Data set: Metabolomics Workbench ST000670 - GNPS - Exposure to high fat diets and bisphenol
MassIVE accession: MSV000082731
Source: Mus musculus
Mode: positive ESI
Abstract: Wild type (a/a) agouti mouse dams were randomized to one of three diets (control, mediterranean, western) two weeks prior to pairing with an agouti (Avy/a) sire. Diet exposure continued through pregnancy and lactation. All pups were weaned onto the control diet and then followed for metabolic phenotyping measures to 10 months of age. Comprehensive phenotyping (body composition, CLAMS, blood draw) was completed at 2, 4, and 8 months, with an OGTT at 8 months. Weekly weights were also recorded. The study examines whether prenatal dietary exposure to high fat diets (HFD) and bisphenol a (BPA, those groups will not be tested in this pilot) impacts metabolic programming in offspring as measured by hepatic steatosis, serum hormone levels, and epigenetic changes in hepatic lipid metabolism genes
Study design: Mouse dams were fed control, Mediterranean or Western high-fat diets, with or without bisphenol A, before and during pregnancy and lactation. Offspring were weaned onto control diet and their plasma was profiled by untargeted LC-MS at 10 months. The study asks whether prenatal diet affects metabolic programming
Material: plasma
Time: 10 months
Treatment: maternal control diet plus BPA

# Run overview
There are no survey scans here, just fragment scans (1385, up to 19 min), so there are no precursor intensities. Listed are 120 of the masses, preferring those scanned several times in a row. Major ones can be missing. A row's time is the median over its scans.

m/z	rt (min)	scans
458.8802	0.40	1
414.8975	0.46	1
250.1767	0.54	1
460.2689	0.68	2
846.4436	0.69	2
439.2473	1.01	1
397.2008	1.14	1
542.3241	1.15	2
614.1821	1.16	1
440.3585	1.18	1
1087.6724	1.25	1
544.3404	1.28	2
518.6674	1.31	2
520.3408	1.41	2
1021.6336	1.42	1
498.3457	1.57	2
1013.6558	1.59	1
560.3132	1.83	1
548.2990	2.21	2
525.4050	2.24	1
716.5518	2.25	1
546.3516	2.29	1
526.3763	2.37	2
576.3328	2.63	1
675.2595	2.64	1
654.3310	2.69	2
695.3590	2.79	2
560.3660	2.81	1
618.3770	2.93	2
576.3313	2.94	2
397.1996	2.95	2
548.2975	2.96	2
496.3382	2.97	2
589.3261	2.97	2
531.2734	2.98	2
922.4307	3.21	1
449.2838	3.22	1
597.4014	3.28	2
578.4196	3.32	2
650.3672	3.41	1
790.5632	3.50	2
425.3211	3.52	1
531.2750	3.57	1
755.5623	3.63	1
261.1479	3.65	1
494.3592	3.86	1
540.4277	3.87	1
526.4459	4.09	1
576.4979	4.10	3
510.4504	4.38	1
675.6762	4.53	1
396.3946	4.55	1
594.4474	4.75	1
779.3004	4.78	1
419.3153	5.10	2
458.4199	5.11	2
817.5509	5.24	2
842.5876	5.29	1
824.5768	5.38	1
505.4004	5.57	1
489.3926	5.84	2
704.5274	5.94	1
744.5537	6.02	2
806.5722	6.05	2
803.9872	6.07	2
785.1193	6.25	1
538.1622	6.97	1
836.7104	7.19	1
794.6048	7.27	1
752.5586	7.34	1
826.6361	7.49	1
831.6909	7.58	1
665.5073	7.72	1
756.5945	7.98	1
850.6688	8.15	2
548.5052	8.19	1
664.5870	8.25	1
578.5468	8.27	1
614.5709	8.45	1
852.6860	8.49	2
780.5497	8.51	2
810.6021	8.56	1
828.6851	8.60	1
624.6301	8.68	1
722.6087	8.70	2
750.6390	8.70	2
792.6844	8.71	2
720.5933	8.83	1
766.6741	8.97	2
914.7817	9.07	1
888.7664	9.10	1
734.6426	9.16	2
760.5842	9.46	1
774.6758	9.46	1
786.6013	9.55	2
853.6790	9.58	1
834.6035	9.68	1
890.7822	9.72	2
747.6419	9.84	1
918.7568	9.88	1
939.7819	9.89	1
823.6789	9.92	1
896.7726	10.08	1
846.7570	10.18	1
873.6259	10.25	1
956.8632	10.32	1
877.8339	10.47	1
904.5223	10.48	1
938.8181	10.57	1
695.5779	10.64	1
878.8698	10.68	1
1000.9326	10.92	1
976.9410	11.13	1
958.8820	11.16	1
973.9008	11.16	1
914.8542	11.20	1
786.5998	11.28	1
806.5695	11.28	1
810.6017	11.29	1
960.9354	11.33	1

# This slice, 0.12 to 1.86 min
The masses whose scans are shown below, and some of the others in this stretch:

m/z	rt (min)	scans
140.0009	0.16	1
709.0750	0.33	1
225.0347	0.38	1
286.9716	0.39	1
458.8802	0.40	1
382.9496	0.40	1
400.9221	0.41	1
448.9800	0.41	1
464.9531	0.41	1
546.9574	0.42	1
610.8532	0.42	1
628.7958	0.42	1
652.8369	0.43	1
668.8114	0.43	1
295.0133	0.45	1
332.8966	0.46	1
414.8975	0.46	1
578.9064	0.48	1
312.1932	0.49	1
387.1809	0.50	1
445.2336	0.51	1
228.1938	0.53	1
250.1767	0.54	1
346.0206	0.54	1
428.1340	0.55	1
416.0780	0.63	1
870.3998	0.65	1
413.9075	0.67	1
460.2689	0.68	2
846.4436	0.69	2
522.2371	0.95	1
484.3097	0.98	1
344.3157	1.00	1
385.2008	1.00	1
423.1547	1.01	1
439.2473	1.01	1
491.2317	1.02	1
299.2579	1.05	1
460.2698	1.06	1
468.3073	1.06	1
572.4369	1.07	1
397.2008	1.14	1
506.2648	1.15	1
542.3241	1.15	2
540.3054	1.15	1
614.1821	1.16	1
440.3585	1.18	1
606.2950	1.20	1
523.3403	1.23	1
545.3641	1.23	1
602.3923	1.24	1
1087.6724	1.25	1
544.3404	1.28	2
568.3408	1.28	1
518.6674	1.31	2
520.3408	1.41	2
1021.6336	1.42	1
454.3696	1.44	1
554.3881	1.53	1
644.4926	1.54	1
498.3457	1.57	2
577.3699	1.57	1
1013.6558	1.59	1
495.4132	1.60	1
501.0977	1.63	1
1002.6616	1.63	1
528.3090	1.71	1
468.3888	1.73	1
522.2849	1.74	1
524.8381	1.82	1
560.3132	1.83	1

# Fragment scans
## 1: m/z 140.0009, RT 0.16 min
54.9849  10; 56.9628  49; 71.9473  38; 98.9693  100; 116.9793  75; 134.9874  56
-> Reads as inorganic or metal-containing ion.

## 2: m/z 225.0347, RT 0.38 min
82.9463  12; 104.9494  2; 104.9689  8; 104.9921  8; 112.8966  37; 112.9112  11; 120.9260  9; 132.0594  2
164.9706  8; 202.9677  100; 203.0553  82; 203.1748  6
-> Reads as inorganic or metal-containing ion.

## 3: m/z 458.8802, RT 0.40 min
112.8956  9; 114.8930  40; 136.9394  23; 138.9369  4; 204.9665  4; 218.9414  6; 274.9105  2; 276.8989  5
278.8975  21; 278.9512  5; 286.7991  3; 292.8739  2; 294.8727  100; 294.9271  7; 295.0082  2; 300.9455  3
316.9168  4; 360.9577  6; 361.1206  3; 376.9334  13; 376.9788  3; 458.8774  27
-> Reads as inorganic or metal-containing ion.

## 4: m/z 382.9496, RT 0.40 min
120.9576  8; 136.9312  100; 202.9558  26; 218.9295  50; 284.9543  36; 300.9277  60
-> Reads as inorganic or metal-containing ion.

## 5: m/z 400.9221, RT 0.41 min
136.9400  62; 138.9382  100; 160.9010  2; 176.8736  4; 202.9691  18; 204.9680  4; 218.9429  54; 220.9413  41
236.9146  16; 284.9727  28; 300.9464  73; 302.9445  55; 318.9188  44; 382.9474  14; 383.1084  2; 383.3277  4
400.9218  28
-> Reads as inorganic or metal-containing ion.

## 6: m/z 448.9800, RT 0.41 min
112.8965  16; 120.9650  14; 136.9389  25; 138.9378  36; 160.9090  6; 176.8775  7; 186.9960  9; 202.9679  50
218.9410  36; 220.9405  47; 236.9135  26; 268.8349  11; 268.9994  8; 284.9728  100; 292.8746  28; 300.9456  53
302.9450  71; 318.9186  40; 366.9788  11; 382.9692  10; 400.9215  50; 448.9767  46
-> Reads as inorganic or metal-containing ion.

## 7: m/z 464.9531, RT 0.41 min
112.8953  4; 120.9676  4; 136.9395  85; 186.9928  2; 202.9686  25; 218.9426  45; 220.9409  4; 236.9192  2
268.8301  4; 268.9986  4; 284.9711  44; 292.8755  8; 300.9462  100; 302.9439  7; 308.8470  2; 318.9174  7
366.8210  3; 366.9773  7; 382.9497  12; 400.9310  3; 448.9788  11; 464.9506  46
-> Reads as inorganic or metal-containing ion.

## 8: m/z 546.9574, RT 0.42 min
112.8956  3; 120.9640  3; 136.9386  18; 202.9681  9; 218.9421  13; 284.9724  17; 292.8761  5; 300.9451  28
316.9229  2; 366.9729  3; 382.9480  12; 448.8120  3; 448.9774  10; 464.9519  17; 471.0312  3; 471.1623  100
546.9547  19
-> Reads as inorganic or metal-containing ion.

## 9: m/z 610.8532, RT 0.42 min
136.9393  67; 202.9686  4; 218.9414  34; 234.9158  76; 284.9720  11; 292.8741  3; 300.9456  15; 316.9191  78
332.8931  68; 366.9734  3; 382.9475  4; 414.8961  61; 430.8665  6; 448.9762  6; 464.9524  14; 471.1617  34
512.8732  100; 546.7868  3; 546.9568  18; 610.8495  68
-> Reads as inorganic or metal-containing ion.

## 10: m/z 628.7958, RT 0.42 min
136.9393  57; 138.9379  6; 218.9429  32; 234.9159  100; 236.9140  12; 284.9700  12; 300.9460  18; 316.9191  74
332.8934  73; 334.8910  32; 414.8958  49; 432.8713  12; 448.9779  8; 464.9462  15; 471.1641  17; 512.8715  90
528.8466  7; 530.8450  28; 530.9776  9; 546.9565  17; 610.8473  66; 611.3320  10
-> Reads as inorganic or metal-containing ion. A better scan would help confirm this.

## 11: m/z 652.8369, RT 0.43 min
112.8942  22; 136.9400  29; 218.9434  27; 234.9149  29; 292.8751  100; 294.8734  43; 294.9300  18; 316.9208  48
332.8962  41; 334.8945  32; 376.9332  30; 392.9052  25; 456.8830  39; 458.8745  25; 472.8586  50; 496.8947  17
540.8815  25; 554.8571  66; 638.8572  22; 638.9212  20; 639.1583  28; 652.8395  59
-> Reads as inorganic or metal-containing ion. A better scan would help confirm this.

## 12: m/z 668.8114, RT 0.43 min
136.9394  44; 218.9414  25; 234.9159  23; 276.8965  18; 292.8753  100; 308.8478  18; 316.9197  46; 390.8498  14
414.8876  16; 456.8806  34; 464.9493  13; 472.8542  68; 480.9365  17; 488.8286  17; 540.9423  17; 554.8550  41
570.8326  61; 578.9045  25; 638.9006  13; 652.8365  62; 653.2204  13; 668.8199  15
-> Reads as inorganic or metal-containing ion.

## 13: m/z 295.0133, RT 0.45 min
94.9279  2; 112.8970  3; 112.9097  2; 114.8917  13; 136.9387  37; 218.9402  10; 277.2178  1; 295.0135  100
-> Reads as inorganic or metal-containing ion.

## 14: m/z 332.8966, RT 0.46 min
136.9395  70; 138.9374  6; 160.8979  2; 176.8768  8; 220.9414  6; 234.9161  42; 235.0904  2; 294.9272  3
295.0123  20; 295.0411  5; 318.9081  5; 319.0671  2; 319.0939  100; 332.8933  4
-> Reads as inorganic or metal-containing ion.

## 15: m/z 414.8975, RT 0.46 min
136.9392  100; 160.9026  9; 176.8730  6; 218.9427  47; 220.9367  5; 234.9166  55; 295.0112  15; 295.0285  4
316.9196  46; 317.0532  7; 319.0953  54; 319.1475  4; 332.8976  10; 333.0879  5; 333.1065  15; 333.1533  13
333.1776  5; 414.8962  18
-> Reads as inorganic or metal-containing ion.

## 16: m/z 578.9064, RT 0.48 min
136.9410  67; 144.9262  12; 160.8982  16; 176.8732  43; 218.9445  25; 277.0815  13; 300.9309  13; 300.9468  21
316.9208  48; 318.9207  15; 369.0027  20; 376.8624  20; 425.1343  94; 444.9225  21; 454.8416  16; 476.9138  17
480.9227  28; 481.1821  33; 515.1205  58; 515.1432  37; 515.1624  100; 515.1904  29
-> Reads as inorganic or metal-containing ion. A better scan would help confirm this.

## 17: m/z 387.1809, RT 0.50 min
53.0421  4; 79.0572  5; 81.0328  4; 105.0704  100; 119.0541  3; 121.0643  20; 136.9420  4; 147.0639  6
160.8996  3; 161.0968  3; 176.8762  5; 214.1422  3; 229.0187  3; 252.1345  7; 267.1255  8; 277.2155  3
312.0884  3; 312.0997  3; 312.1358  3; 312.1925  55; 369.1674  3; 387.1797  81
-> [M+H]+ of C22H26O6; best candidate, uncertain: Cc1ccc(C2OC3COC(c4ccc(C)cc4)OC3C(C(O)CO)O2)cc1.
Structure candidates for C22H26O6 [M+H]+, most likely first: Cc1ccc(C2OC3COC(c4ccc(C)cc4)OC3C(C(O)CO)O2)cc1: 0.50; Cc1cccc(C2OC3COC(c4cccc(C)c4)OC3C(C(O)CO)O2)c1: 0.10; Cc1ccc(C2OC3COC(c4ccccc4C)OC3C(C(O)CO)O2)cc1: 0.06; none of these: 0.34
Peak assignments: 105.0704 = C8H9+; 121.0643 = C8H9O+; 147.0639 = C6H11O4+; 387.1797 = C22H27O6+ precursor

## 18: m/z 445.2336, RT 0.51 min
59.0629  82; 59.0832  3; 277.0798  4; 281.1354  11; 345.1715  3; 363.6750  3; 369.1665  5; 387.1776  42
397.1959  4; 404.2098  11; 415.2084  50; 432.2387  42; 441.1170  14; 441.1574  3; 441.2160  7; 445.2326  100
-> Ion formula C24H33N2O6+; adduct and structure open. This ion alone may not settle the call.

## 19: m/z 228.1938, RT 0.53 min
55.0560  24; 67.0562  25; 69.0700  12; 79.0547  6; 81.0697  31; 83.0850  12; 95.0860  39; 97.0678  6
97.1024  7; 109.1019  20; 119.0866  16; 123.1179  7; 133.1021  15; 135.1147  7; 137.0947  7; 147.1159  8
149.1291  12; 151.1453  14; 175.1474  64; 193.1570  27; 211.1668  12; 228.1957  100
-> Neutral losses: NH3 to 211.1668, H2O + NH3 to 193.1570. Low-mass fragments fit 83.0850 C6H11+, 81.0697 C6H9+. No confident formula. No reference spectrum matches.

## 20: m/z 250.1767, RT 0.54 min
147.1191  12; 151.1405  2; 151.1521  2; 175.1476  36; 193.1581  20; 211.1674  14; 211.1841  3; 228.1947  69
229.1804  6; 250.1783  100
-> Ion formula C13H25NNaO2+; adduct and structure open. This ion alone may not settle the call.

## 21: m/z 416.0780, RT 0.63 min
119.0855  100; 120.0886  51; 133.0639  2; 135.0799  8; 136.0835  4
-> Low-mass fragments fit 119.0855 C9H11+. Tentative formulas, best first: C15H18N3O9S+, score 0.26. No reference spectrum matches.

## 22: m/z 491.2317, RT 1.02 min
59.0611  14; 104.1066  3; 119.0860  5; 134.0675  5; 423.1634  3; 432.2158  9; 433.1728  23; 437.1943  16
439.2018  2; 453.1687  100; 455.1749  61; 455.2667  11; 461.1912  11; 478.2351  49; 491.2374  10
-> Low-mass fragments fit 119.0860 C9H11+, 59.0611 C2H7N2+. No confident formula. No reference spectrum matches.

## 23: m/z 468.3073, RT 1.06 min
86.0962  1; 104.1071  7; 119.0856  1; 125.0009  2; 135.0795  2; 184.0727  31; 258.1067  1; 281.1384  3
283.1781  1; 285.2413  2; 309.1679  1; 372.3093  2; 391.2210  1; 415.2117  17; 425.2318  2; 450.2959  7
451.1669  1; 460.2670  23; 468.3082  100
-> Fragments are those of a lysophosphatidylcholine. Mass fits LPC 14:0, C22H46NO7P, as [M+H]+. The spectrum gives chain length, not branching or attachment site.
Peak assignments: 104.1071 = C5H14NO+; 125.0009 = C2H6O4P+; 135.0795 = C9H11O+; 184.0727 = C5H15NO4P+; 285.2413 = C17H33O3+; 372.3093 = C21H42NO4+; 450.2959 = C22H45NO6P+; 468.3082 = C22H47NO7P+ precursor

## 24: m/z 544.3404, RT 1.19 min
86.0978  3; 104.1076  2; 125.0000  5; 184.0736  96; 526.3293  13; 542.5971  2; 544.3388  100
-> Level 3: LPC 20:4 | C28H50NO7P | [M+H]+.
Peak assignments: 125.0000 = C2H6O4P+; 184.0736 = C5H15NO4P+; 526.3293 = C28H49NO6P+; 544.3388 = C28H51NO7P+ precursor

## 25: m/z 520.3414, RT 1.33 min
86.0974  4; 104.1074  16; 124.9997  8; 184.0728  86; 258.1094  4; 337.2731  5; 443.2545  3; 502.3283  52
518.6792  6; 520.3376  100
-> [M+H]+ of LPC 18:2, C26H50NO7P (rule-based lipid annotation).
Peak assignments: 86.0974 = C5H12N+; 104.1074 = C5H14NO+; 124.9997 = C2H6O4P+; 184.0728 = C5H15NO4P+; 258.1094 = C8H21NO6P+; 337.2731 = C21H37O3+; 502.3283 = C26H49NO6P+; 520.3376 = C26H51NO7P+ precursor

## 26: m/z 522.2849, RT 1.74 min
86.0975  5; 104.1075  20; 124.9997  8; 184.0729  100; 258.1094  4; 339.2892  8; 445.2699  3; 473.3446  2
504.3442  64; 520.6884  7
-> Low-mass fragments fit 104.1075 C5H14NO+, 86.0975 C5H12N+. Possible markers: 104.1075 (choline). No confident formula. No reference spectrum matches.

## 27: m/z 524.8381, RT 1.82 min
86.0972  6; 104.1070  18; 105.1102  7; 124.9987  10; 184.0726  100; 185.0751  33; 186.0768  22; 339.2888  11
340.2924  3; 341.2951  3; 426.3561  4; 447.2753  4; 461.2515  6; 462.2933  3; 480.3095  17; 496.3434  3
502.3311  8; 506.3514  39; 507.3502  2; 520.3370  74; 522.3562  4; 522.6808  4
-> Low-mass fragments fit 104.1070 C5H14NO+, 86.0972 C5H12N+. Possible markers: 104.1070 (choline). No confident formula. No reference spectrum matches.

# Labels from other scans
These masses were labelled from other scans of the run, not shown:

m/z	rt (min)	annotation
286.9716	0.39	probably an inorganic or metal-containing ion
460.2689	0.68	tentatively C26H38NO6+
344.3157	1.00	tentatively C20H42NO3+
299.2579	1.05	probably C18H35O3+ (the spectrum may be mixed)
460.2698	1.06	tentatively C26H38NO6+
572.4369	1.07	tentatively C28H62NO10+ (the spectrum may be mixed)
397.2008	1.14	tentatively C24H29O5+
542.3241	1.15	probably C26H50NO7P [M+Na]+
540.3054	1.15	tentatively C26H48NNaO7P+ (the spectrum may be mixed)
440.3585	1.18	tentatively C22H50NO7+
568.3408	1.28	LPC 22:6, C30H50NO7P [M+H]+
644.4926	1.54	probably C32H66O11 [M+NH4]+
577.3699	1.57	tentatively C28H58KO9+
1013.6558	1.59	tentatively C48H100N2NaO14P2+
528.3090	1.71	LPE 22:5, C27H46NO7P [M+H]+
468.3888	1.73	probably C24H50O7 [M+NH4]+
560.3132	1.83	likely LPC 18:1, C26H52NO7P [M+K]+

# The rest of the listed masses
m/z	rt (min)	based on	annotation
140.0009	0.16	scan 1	probably an inorganic or metal-containing ion
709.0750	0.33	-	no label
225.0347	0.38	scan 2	probably an inorganic or metal-containing ion
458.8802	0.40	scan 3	probably an inorganic or metal-containing ion
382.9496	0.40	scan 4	probably an inorganic or metal-containing ion
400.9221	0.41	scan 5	probably an inorganic or metal-containing ion
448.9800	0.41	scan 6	probably an inorganic or metal-containing ion
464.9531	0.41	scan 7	probably an inorganic or metal-containing ion
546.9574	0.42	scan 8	probably an inorganic or metal-containing ion
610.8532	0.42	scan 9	probably an inorganic or metal-containing ion
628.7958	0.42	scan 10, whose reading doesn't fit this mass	no label
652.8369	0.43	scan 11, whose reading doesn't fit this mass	no label
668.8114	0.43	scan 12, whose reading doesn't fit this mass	no label
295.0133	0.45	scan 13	probably an inorganic or metal-containing ion
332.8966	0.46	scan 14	probably an inorganic or metal-containing ion
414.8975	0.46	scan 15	probably an inorganic or metal-containing ion
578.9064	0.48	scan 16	probably an inorganic or metal-containing ion
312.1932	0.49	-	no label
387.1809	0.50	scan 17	tentatively Cc1ccc(C2OC3COC(c4ccc(C)cc4)OC3C(C(O)CO)O2)cc1, C22H26O6 [M+H]+
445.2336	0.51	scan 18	probably C24H33N2O6+
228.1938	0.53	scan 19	no label
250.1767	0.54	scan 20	probably C13H25NNaO2+
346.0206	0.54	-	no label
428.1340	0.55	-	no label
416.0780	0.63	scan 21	no label
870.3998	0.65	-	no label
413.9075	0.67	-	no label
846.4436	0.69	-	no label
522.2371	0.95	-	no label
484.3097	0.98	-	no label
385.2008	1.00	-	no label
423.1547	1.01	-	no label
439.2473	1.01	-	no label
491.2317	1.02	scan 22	no label
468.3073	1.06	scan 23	LPC 14:0, C22H46NO7P [M+H]+
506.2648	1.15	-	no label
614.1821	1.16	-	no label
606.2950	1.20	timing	probably [M+K]+ of the molecule that gives 568.3408 (LPC 22:6)
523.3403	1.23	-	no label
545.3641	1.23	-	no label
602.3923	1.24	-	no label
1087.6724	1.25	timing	probably [2M+H]+ of the molecule that gives 544.3404 (LPC 20:4)
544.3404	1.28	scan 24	LPC 20:4, C28H50NO7P [M+H]+
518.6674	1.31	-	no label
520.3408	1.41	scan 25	LPC 18:2, C26H50NO7P [M+H]+
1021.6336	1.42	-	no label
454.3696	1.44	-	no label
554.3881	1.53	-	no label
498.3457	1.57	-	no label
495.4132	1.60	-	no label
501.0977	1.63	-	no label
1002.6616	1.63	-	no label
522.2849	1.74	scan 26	no label
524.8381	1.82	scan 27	no label

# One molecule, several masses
- At 1.28 min, 2 masses probably come from one molecule, LPC 20:4 (C28H50NO7P): 544.3404 [M+H]+ and 1087.6724 [2M+H]+.
- At 1.28 min, 2 masses probably come from one molecule, LPC 22:6 (C30H50NO7P): 568.3408 [M+H]+ and 606.2950 [M+K]+.